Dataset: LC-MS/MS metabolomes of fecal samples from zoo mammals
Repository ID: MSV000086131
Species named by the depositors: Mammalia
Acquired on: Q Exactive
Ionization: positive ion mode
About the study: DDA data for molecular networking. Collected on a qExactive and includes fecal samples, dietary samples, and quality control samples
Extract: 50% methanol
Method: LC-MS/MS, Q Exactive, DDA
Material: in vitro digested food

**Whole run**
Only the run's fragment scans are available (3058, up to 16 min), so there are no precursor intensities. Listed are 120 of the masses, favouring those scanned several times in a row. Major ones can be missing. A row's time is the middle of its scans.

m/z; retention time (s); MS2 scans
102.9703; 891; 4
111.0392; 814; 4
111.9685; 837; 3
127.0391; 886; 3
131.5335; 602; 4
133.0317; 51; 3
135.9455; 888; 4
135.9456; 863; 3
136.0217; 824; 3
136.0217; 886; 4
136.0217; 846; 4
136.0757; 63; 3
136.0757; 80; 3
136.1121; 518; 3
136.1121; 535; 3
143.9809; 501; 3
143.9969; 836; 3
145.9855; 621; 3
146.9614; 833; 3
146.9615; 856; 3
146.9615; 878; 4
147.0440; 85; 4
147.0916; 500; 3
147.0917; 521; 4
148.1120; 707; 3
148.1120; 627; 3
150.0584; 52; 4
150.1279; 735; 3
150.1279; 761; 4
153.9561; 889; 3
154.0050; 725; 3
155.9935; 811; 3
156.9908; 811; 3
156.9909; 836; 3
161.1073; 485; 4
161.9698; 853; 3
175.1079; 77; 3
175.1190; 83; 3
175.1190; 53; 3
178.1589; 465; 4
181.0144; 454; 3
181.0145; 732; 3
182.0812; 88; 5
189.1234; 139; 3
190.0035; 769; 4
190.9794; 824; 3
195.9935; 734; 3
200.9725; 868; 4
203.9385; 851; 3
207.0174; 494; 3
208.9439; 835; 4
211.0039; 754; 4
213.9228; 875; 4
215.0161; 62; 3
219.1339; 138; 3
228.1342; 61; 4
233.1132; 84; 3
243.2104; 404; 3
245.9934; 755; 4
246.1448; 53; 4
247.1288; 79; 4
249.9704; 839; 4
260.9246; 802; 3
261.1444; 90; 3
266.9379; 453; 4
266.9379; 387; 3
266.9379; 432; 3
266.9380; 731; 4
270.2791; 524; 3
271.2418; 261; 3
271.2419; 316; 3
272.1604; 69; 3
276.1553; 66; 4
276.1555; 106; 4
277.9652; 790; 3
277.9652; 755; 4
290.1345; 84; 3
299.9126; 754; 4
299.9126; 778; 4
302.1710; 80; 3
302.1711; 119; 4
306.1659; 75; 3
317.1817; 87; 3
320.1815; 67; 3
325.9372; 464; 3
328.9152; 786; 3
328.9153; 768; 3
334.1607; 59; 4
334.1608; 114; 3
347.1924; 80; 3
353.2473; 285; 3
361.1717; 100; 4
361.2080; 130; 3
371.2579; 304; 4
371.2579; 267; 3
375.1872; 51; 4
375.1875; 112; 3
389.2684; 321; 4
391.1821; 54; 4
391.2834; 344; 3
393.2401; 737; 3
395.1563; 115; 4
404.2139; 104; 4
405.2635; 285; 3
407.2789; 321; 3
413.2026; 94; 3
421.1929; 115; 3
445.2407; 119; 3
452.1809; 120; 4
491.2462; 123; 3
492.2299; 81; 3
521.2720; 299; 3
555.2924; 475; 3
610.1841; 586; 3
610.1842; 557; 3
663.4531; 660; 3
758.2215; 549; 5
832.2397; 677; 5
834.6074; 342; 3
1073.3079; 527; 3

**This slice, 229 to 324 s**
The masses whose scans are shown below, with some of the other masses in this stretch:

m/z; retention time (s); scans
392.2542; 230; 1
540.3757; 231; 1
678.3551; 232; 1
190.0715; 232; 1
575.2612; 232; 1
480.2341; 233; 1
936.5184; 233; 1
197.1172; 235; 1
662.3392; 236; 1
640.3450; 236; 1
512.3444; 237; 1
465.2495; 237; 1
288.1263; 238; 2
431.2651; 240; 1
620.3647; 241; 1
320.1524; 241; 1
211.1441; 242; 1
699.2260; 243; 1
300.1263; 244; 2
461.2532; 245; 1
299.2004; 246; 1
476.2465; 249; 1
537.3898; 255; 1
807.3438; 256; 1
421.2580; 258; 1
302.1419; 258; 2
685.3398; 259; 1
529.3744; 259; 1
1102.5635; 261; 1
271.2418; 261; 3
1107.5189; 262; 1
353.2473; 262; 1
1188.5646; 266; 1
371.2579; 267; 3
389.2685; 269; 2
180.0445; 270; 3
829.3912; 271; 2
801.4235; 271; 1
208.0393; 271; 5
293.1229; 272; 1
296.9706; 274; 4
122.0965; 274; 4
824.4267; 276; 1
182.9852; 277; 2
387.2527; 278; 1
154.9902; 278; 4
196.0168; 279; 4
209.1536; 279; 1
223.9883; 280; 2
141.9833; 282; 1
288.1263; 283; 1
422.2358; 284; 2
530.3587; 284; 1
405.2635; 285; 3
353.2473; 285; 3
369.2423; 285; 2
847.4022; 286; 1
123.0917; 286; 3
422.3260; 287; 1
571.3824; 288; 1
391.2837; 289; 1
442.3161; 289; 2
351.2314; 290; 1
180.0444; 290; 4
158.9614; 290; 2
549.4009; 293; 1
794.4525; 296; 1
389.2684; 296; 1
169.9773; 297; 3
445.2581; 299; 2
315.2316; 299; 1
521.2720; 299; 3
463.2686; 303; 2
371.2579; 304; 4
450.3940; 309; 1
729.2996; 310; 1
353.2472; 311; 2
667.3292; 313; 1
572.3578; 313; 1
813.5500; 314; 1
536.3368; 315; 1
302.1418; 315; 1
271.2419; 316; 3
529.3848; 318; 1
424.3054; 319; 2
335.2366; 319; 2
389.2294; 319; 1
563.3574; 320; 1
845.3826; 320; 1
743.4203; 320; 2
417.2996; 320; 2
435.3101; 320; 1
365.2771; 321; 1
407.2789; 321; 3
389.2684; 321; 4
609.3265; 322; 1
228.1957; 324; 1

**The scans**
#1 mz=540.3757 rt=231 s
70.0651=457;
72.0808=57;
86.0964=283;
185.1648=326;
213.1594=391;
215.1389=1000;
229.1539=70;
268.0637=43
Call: Composition C27H50N5O6+; not identified further. Class: Polypeptides.
Annotated peaks: m/z 70.0651 C4H8N+ | m/z 72.0808 C4H10N+ | m/z 86.0964 C5H12N+ | m/z 185.1648 C10H21N2O+ | m/z 213.1594 C11H21N2O2+ | m/z 215.1389 C10H19N2O3+ | m/z 229.1539 C11H21N2O3+

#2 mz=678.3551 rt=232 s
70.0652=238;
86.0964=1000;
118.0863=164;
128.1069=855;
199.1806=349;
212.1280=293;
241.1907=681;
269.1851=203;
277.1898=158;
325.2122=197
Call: C29H52N5O13+; most likely C29H51N5O13 as [M+H]+. No structure assigned. Class: Carboxylic acids and derivatives.
Annotated peaks: m/z 70.0652 C4H8N+ | m/z 86.0964 C5H12N+ | m/z 118.0863 C5H12NO2+ | m/z 128.1069 C7H14NO+ | m/z 199.1806 C11H23N2O+ | m/z 212.1280 C11H18NO3+ | m/z 241.1907 C13H25N2O2+ | m/z 269.1851 C14H25N2O3+ | m/z 277.1898 C14H23N5O+• | m/z 325.2122 C17H29N2O4+

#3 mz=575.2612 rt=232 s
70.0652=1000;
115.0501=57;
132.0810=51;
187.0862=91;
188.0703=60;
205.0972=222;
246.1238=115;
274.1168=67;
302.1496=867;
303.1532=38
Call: Composition C30H35N6O6+; not identified further. Class: Polypeptides.
Annotated peaks: m/z 70.0652 C4H8N+ | m/z 115.0501 C4H7N2O2+ | m/z 132.0810 C9H10N+ | m/z 187.0862 C11H11N2O+ | m/z 188.0703 C11H10NO2+ | m/z 205.0972 C11H13N2O2+ | m/z 246.1238 C13H16N3O2+ | m/z 302.1496 C16H20N3O3+

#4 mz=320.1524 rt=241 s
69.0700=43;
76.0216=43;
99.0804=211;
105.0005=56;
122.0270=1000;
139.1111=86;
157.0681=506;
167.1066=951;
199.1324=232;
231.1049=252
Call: C14H26NO5S+; most likely C14H25NO5S as [M+H]+. No structure assigned. Class: Carboxylic acids and derivatives.
Ranked candidates for C14H25NO5S [M+H]+: CCCCCC1OC(O)CC1SCC(NC(C)=O)C(=O)O: 0.09 | CCCCCC(O)C(CC=O)SCC(NC(C)=O)C(=O)O: 0.04 | other: 0.87
Annotated peaks: m/z 69.0700 C5H9+ | m/z 76.0216 C2H6NS+ | m/z 99.0804 C6H11O+ | m/z 105.0005 C3H5O2S+ | m/z 122.0270 C3H8NO2S+ | m/z 139.1111 C9H15O+ | m/z 157.0681 C8H13OS+ | m/z 167.1066 C10H15O2+ | m/z 199.1324 C11H19O3+ | m/z 231.1049 C11H19O3S+ (loss of C3H7NO2)

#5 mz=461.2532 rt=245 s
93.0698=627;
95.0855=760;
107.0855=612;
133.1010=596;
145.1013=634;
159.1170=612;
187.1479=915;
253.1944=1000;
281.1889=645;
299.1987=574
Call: Best ion formula, uncertain: C26H37O7+.
Annotated peaks: m/z 93.0698 C7H9+ | m/z 95.0855 C7H11+ | m/z 107.0855 C8H11+ | m/z 133.1010 C10H13+ | m/z 145.1013 C11H13+ | m/z 159.1170 C12H15+ | m/z 187.1479 C14H19+ | m/z 253.1944 C19H25+ | m/z 281.1889 C20H25O+

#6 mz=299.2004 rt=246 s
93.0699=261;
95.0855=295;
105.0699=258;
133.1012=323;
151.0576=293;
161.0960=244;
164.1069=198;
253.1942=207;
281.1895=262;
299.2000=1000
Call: Composition C20H27O2+; not identified further.
Annotated peaks: m/z 93.0699 C7H9+ | m/z 95.0855 C7H11+ | m/z 105.0699 C8H9+ | m/z 133.1012 C10H13+ | m/z 161.0960 C11H13O+ | m/z 253.1942 C19H25+ (loss of CH2O2) | m/z 281.1895 C20H25O+ (loss of H2O) | m/z 299.2000 C20H27O2+ precursor

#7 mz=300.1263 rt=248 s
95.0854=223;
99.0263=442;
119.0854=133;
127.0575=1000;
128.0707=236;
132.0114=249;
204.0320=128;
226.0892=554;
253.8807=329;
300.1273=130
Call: C14H22NO4S+; most likely C14H21NO4S as [M+H]+. No structure assigned.
Annotated peaks: m/z 95.0854 C7H11+ | m/z 99.0263 C5H7S+ | m/z 119.0854 C9H11+ | m/z 127.0575 C7H11S+ | m/z 128.0707 C6H10NO2+ | m/z 132.0114 C4H6NO2S+ | m/z 204.0320 C7H10NO4S+ (loss of C7H12) | m/z 226.0892 C11H16NO2S+ (loss of C3H6O2) | m/z 300.1273 C14H22NO4S+ precursor

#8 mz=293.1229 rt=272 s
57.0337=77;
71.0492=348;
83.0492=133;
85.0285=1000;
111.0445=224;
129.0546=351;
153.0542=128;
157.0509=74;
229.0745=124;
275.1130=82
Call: Composition C12H21O8+; not identified further.
Annotated peaks: m/z 57.0337 C3H5O+ | m/z 71.0492 C4H7O+ | m/z 83.0492 C5H7O+ | m/z 85.0285 C4H5O2+ | m/z 111.0445 C6H7O2+ | m/z 129.0546 C6H9O3+ | m/z 153.0542 C8H9O3+ | m/z 275.1130 C12H19O7+ (loss of H2O)

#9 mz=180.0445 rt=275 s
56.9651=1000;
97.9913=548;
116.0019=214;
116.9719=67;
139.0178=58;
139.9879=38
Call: Reads as calcium adduct ion (CaC6H10N3O+).

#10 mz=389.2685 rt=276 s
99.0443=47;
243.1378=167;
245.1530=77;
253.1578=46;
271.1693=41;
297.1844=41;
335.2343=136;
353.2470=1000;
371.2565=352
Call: Composition C24H37O4+; not identified further. Class: Steroids and steroid derivatives.
Ranked candidates for C24H38O5 [M+H-H2O]+: 7-Ketodeoxycholic acid, CC(CCC(=O)O)C1CCC2C3C(=O)CC4CC(O)CCC4(C)C3CC(O)C12C: 0.25 | other: 0.75
Annotated peaks: m/z 99.0443 C5H7O2+ | m/z 243.1378 C16H19O2+ | m/z 245.1530 C16H21O2+ | m/z 271.1693 C18H23O2+ | m/z 353.2470 C24H33O2+ (loss of 2 H2O)

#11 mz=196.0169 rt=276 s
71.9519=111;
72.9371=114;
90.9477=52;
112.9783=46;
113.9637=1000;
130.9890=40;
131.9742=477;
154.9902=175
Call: Likely inorganic or metal-containing ion.

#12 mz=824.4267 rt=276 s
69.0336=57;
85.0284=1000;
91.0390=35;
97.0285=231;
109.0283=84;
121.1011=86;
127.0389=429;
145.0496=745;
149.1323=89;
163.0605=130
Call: C38H66NO18+; most likely C38H62O18 as [M+NH4]+. No structure assigned. Class: Prenol lipids.
Ranked candidates for C38H62O18 [M+NH4]+: CC1CCC(C)(C(=O)OC2OC(CO)C(O)C(O)C2O)C2CCC34CCC(OC5OC(CO)C(O)C(O)C5OC5OC(CO)C(O)C(O)C5O)(CCC3C12C)C4: 0.15 | CC1CC23CCC4C(C)(C(=O)OC5OC(CO)C(O)C(O)C5O)CCCC4(C)C2CCC1(OC1OC(CO)C(O)C(O)C1OC1OC(CO)C(O)C(O)C1O)C3: 0.06 | other: 0.79
Annotated peaks: m/z 69.0336 C4H5O+ | m/z 85.0284 C4H5O2+ | m/z 97.0285 C5H5O2+ | m/z 109.0283 C6H5O2+ | m/z 121.1011 C9H13+ | m/z 127.0389 C6H7O3+ | m/z 145.0496 C6H9O4+ | m/z 149.1323 C11H17+ | m/z 163.0605 C6H11O5+

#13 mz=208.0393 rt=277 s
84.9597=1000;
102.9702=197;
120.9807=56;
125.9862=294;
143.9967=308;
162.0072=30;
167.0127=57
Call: Reads as calcium adduct ion (CaC7H10N3O2+).

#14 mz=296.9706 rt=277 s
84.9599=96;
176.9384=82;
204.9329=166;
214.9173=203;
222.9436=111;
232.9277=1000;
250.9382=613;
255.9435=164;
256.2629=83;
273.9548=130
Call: Likely inorganic or metal-containing ion.

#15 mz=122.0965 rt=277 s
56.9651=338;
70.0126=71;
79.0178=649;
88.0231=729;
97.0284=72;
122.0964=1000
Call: Best ion formula, uncertain: C8H12N+. The call may need more than this one scan. Some main peaks are unassigned, so the spectrum may be mixed.

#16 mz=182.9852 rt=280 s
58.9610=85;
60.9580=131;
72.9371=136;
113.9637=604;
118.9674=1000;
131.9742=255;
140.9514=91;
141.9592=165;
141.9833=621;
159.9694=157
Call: Likely inorganic or metal-containing ion.

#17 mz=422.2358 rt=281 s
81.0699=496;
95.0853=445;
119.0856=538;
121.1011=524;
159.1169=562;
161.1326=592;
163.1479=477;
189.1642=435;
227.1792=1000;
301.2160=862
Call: C23H36NO4S+; most likely C23H35NO4S as [M+H]+. No structure assigned.
Annotated peaks: m/z 81.0699 C6H9+ | m/z 95.0853 C7H11+ | m/z 119.0856 C9H11+ | m/z 121.1011 C9H13+ | m/z 159.1169 C12H15+ | m/z 161.1326 C12H17+ | m/z 163.1479 C12H19+ | m/z 189.1642 C14H21+ | m/z 227.1792 C17H23+ | m/z 301.2160 C20H29O2+

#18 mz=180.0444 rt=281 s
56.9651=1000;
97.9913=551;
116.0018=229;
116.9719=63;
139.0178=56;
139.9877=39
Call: Reads as calcium adduct ion (CaC6H10N3O+).

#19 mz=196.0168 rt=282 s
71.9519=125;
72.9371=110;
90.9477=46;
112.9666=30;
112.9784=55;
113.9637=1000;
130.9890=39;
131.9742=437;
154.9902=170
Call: Likely inorganic or metal-containing ion.

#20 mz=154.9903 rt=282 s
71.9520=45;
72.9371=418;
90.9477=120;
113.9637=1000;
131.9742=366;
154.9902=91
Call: Likely inorganic or metal-containing ion.

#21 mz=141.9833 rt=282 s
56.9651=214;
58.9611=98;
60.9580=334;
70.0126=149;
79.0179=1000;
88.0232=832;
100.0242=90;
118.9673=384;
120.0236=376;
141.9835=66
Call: Low-mass fragments fit 79.0179 C5H3O+.

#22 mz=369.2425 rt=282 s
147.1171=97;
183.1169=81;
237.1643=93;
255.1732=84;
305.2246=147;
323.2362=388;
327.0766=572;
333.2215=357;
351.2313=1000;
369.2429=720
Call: Tentatively 3a-7,12-diketo-cholanic-acid, CC(CCC(=O)O)C1CCC2C3C(=O)CC4CC(O)CCC4(C)C3CC(=O)C12C or a related isomer (C24H36O5, [M+H-2H2O]+). Class: Steroids and steroid derivatives.
Ranked candidates: 3a-7,12-diketo-cholanic-acid, CC(CCC(=O)O)C1CCC2C3C(=O)CC4CC(O)CCC4(C)C3CC(=O)C12C as [M+H-2H2O]+: 0.10 | 3,12-Dioxo-5beta-chol-6-en-24-oic Acid, CC(CCC(=O)O)C1CCC2C3C=CC4CC(=O)CCC4(C)C3CC(=O)C12C as [M+H-H2O]+: 0.06 | 3alpha,11-Dihydroxy-12-oxo-5beta-chol-9(11)-en-24-oic Acid, CC(CCC(=O)O)C1CCC2C3CCC4CC(O)CCC4(C)C3=C(O)C(=O)C12C as [M+H-2H2O]+: 0.04 | other: 0.80
Annotated peaks: m/z 147.1171 C11H15+ | m/z 183.1169 C14H15+ | m/z 237.1643 C18H21+ | m/z 255.1732 C18H23O+ | m/z 323.2362 C23H31O+ (loss of CH2O2) | m/z 333.2215 C24H29O+ (loss of 2 H2O) | m/z 351.2313 C24H31O2+ (loss of H2O) | m/z 369.2429 C24H33O3+ precursor

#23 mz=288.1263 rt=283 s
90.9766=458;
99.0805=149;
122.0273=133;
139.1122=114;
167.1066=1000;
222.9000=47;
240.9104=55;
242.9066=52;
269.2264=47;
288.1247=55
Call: Low-mass fragments fit 167.1066 C10H15O2+, 99.0805 C6H11O+.

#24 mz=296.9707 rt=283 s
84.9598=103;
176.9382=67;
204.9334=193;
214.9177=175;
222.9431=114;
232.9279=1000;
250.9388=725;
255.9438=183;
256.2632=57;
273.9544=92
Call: Likely inorganic or metal-containing ion.

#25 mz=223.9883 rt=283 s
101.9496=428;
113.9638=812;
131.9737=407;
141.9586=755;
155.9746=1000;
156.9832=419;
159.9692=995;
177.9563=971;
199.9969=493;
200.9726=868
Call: Likely inorganic or metal-containing ion.

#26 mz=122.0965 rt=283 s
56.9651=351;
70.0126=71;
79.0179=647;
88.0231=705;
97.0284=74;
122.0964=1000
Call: Best ion formula, uncertain: C8H12N+. Possibly formed in the source. Some main peaks are unassigned, so the spectrum may be mixed.

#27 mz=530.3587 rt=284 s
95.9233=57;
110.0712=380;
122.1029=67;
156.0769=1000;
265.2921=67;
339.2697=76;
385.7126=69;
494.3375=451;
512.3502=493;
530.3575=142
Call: [M+H]+, C30H47N3O5, CC(CCC(=O)NC(Cc1c[nH]cn1)C(=O)O)C1CCC2C3C(O)CC4CC(O)CCC4(C)C3CCC12C, His-CDCA [level 2] The spectrum does not separate it from His-DCA (CC(CCC(=O)NC(Cc1c[nH]cn1)C(=O)O)C1CCC2C3CCC4CC(O)CCC4(C)C3CC(O)C12C).
Annotated peaks: m/z 110.0712 C5H8N3+ | m/z 156.0769 C6H10N3O2+ | m/z 494.3375 C30H44N3O3+ (loss of 2 H2O) | m/z 530.3575 C30H48N3O5+ precursor

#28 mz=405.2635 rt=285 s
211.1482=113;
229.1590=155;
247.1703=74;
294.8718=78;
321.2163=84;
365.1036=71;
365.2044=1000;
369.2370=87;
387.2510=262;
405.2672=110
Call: Comes out with scan 22, and the two masses fit one molecule, C24H36O5, as [M+H-2H2O]+ there and [M+H]+ here. The ion is then C24H37O5+.

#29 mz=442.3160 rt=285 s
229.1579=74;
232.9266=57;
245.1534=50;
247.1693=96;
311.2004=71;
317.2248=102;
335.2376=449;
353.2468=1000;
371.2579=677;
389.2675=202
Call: Tentatively CC(CCC(=O)O)C1CCC2C3C(O)C(O)C4CC(O)CCC4(C)C3CC(O)C12C (C24H40O6, [M+NH4]+). Class: Steroids and steroid derivatives.
Ranked candidates for C24H40O6 [M+NH4]+: CC(CCC(=O)O)C1CCC2C3C(O)C(O)C4CC(O)CCC4(C)C3CC(O)C12C: 0.66 | CC(CCC(=O)O)C1CCC2C3C(O)CC4(O)CC(O)CCC4(C)C3CC(O)C12C: 0.04 | 2b-Hydroxycholate, CC(CCC(=O)O)C1CCC2C3C(O)CC4CC(O)C(O)CC4(C)C3CC(O)C12C: 0.03 | other: 0.27
Annotated peaks: m/z 229.1579 C16H21O+ | m/z 311.2004 C21H27O2+ | m/z 353.2468 C24H33O2+ | m/z 371.2579 C24H35O3+ | m/z 389.2675 C24H37O4+ (loss of 2 H2O + NH3)

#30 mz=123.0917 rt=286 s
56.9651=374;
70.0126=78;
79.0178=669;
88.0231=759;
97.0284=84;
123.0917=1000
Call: Best ion formula, uncertain: C7H11N2+. The call may need more than this one scan. Some main peaks are unassigned, so the spectrum may be mixed.

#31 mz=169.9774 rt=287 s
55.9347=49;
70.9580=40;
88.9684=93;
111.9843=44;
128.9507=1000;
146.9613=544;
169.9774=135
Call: Likely inorganic or metal-containing ion.

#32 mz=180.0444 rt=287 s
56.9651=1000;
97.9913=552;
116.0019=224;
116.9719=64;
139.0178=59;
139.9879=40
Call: Reads as calcium adduct ion (CaC6H10N3O+).

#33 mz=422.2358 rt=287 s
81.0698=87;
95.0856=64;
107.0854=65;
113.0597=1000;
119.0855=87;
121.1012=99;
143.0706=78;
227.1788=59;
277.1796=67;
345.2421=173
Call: Best ion formula, uncertain: C23H36NO4S+.
Annotated peaks: m/z 81.0698 C6H9+ | m/z 95.0856 C7H11+ | m/z 107.0854 C8H11+ | m/z 113.0597 C6H9O2+ | m/z 119.0855 C9H11+ | m/z 121.1012 C9H13+ | m/z 143.0706 C7H11O3+ | m/z 227.1788 C17H23+ | m/z 277.1796 C17H25O3+ | m/z 345.2421 C22H33O3+ (loss of CH3NOS)

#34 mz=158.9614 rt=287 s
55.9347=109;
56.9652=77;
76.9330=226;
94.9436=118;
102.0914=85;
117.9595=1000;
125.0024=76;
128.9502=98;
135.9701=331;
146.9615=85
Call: Likely salt cluster ion.

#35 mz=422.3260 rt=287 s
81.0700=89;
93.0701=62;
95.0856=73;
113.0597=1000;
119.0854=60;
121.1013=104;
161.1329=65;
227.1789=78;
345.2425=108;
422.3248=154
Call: Composition C25H44NO4+; not identified further. Class: Prenol lipids.
Annotated peaks: m/z 81.0700 C6H9+ | m/z 93.0701 C7H9+ | m/z 95.0856 C7H11+ | m/z 113.0597 C6H9O2+ | m/z 119.0854 C9H11+ | m/z 121.1013 C9H13+ | m/z 161.1329 C12H17+ | m/z 227.1789 C17H23+ | m/z 345.2425 C22H33O3+ | m/z 422.3248 C25H44NO4+ precursor

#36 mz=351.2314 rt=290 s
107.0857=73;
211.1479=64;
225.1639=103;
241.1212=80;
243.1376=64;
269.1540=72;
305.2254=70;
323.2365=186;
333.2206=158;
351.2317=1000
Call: Composition C24H31O2+; not identified further. Class: Steroids and steroid derivatives.
Annotated peaks: m/z 107.0857 C8H11+ | m/z 211.1479 C16H19+ | m/z 225.1639 C17H21+ | m/z 241.1212 C16H17O2+ | m/z 243.1376 C16H19O2+ | m/z 269.1540 C18H21O2+ (loss of C6H10) | m/z 305.2254 C23H29+ (loss of CH2O2) | m/z 323.2365 C23H31O+ (loss of CO) | m/z 333.2206 C24H29O+ (loss of H2O) | m/z 351.2317 C24H31O2+ precursor

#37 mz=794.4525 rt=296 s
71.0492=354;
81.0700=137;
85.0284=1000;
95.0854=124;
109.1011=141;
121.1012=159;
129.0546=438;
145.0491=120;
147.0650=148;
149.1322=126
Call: C38H68NO16+; most likely C38H64O16 as [M+NH4]+. No structure assigned. Class: Prenol lipids.
Annotated peaks: m/z 71.0492 C4H7O+ | m/z 81.0700 C6H9+ | m/z 85.0284 C4H5O2+ | m/z 95.0854 C7H11+ | m/z 109.1011 C8H13+ | m/z 121.1012 C9H13+ | m/z 129.0546 C6H9O3+ | m/z 145.0491 C6H9O4+ | m/z 147.0650 C6H11O4+ | m/z 149.1322 C11H17+

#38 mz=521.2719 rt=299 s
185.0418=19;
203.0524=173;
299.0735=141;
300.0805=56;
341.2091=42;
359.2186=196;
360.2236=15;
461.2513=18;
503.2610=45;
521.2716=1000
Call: C26H42NaO9+; most likely C26H42O9 as [M+Na]+. No structure assigned.
Annotated peaks: m/z 185.0418 C6H10NaO5+ | m/z 203.0524 C6H12NaO6+ | m/z 299.0735 C11H16NaO8+ | m/z 341.2091 C20H30NaO3+ | m/z 359.2186 C20H32NaO4+ | m/z 461.2513 C24H38NaO7+ (loss of C2H4O2) | m/z 503.2610 C26H40NaO8+ (loss of H2O) | m/z 521.2716 C26H42NaO9+ precursor

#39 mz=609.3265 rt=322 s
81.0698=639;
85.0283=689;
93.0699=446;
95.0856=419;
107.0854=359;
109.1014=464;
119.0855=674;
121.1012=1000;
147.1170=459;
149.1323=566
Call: C32H49O11+; most likely C32H48O11 as [M+H]+. No structure assigned.
Annotated peaks: m/z 81.0698 C6H9+ | m/z 85.0283 C4H5O2+ | m/z 93.0699 C7H9+ | m/z 95.0856 C7H11+ | m/z 107.0854 C8H11+ | m/z 109.1014 C8H13+ | m/z 119.0855 C9H11+ | m/z 121.1012 C9H13+ | m/z 147.1170 C11H15+ | m/z 149.1323 C11H17+

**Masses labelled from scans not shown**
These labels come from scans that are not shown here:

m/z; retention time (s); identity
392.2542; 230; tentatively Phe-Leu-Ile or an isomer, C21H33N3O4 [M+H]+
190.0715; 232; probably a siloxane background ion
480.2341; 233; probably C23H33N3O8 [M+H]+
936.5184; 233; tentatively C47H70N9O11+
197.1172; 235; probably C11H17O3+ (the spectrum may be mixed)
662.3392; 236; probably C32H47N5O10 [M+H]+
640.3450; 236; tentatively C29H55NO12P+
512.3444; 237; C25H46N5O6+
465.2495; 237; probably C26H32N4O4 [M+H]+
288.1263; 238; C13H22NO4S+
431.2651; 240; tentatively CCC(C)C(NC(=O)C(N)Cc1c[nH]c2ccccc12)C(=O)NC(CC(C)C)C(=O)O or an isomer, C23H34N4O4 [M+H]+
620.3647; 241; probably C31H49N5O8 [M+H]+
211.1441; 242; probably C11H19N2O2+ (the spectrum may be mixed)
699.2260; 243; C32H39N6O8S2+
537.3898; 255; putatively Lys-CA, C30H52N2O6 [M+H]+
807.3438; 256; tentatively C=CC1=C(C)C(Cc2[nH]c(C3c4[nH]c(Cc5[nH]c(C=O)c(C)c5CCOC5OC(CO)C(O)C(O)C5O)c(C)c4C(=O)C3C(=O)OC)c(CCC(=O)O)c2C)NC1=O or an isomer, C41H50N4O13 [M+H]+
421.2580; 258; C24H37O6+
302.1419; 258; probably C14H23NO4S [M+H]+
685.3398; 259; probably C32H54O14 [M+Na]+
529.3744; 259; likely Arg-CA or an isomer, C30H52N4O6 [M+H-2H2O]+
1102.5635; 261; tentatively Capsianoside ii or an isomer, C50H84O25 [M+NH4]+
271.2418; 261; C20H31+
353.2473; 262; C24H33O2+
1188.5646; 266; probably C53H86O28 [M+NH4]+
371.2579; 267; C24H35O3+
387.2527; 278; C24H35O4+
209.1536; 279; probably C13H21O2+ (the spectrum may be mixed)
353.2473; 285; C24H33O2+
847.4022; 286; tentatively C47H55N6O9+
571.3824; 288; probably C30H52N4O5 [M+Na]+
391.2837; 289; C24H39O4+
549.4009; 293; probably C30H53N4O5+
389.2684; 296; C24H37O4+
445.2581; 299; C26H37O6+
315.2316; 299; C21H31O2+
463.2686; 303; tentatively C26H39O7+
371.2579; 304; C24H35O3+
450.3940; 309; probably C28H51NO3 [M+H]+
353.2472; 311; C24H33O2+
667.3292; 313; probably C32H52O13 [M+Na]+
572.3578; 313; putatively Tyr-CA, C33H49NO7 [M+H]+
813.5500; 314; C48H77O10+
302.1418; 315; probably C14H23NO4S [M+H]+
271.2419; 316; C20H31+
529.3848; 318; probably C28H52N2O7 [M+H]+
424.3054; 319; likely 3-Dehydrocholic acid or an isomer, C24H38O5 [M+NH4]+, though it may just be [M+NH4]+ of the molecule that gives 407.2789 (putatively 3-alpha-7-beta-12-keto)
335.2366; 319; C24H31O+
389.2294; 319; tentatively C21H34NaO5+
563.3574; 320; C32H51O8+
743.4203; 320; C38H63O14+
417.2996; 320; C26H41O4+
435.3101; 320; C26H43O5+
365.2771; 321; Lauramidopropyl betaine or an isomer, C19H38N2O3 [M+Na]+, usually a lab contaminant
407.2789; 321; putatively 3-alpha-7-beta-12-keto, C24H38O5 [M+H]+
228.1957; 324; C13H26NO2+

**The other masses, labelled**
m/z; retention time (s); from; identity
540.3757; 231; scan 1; C27H50N5O6+
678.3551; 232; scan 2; probably C29H51N5O13 [M+H]+
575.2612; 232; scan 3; C30H35N6O6+
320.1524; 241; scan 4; probably C14H25NO5S [M+H]+
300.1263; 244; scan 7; probably C14H21NO4S [M+H]+
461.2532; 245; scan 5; tentatively C26H37O7+
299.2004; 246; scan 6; C20H27O2+
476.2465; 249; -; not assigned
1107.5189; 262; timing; probably [M+Na]+ of the molecule that gives 1102.5635 (tentatively Capsianoside ii or an isomer)
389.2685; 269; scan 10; C24H37O4+
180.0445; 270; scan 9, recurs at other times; probably a calcium adduct ion (perhaps background, or a peak's tail)
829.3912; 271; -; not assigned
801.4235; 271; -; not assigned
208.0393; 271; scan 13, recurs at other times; probably a calcium adduct ion (perhaps background, or a peak's tail)
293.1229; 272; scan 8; C12H21O8+
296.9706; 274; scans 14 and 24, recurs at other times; probably an inorganic or metal-containing ion (perhaps background, or a peak's tail)
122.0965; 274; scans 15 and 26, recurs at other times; tentatively C8H12N+ (the spectrum may be mixed) (perhaps background, or a peak's tail)
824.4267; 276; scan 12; probably C38H62O18 [M+NH4]+
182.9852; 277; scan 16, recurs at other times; probably an inorganic or metal-containing ion (perhaps background, or a peak's tail)
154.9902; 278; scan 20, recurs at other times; probably an inorganic or metal-containing ion (perhaps background, or a peak's tail)
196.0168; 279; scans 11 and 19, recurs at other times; probably an inorganic or metal-containing ion (perhaps background, or a peak's tail)
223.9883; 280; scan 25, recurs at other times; probably an inorganic or metal-containing ion (perhaps background, or a peak's tail)
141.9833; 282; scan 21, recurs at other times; not assigned (perhaps background, or a peak's tail)
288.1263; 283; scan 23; not assigned
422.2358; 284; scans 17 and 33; probably C23H35NO4S [M+H]+
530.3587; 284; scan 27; putatively His-CDCA or an isomer, C30H47N3O5 [M+H]+
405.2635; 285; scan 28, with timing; probably [M+H]+ of the molecule that gives 369.2423 (tentatively 3a-7,12-diketo-cholanic-acid or an isomer)
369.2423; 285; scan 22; tentatively 3a-7,12-diketo-cholanic-acid or an isomer, C24H36O5 [M+H-2H2O]+
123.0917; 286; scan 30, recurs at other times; tentatively C7H11N2+ (the spectrum may be mixed) (perhaps background, or a peak's tail)
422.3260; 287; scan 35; C25H44NO4+
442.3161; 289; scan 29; tentatively CC(CCC(=O)O)C1CCC2C3C(O)C(O)C4CC(O)CCC4(C)C3CC(O)C12C, C24H40O6 [M+NH4]+
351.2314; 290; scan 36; C24H31O2+
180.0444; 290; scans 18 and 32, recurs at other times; probably a calcium adduct ion (perhaps background, or a peak's tail)
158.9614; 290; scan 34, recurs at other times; probably a salt cluster ion (perhaps background, or a peak's tail)
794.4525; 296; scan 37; probably C38H64O16 [M+NH4]+
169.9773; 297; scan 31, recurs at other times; probably an inorganic or metal-containing ion (perhaps background, or a peak's tail)
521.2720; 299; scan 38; probably C26H42O9 [M+Na]+
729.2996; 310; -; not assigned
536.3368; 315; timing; probably [M+H-2H2O]+ of the molecule that gives 572.3578 (putatively Tyr-CA)
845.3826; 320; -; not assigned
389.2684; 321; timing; probably [M+H-H2O]+ of the molecule that gives 407.2789 (putatively 3-alpha-7-beta-12-keto)
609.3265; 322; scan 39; probably C32H48O11 [M+H]+

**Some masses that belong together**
- At 261 s, 2 masses probably come from one molecule, tentatively Capsianoside ii or an isomer (C50H84O25): 1102.5635 [M+NH4]+ and 1107.5189 [M+Na]+.
- At 285 s, 2 masses probably come from one molecule, tentatively 3a-7,12-diketo-cholanic-acid or an isomer (C24H36O5): 369.2423 [M+H-2H2O]+ and 405.2635 [M+H]+.
- At 313 s, 2 masses probably come from one molecule, putatively Tyr-CA (C33H49NO7): 572.3578 [M+H]+ and 536.3368 [M+H-2H2O]+.
- At 321 s, 2 masses probably come from one molecule, putatively 3-alpha-7-beta-12-keto (C24H38O5): 407.2789 [M+H]+ and 389.2684 [M+H-H2O]+.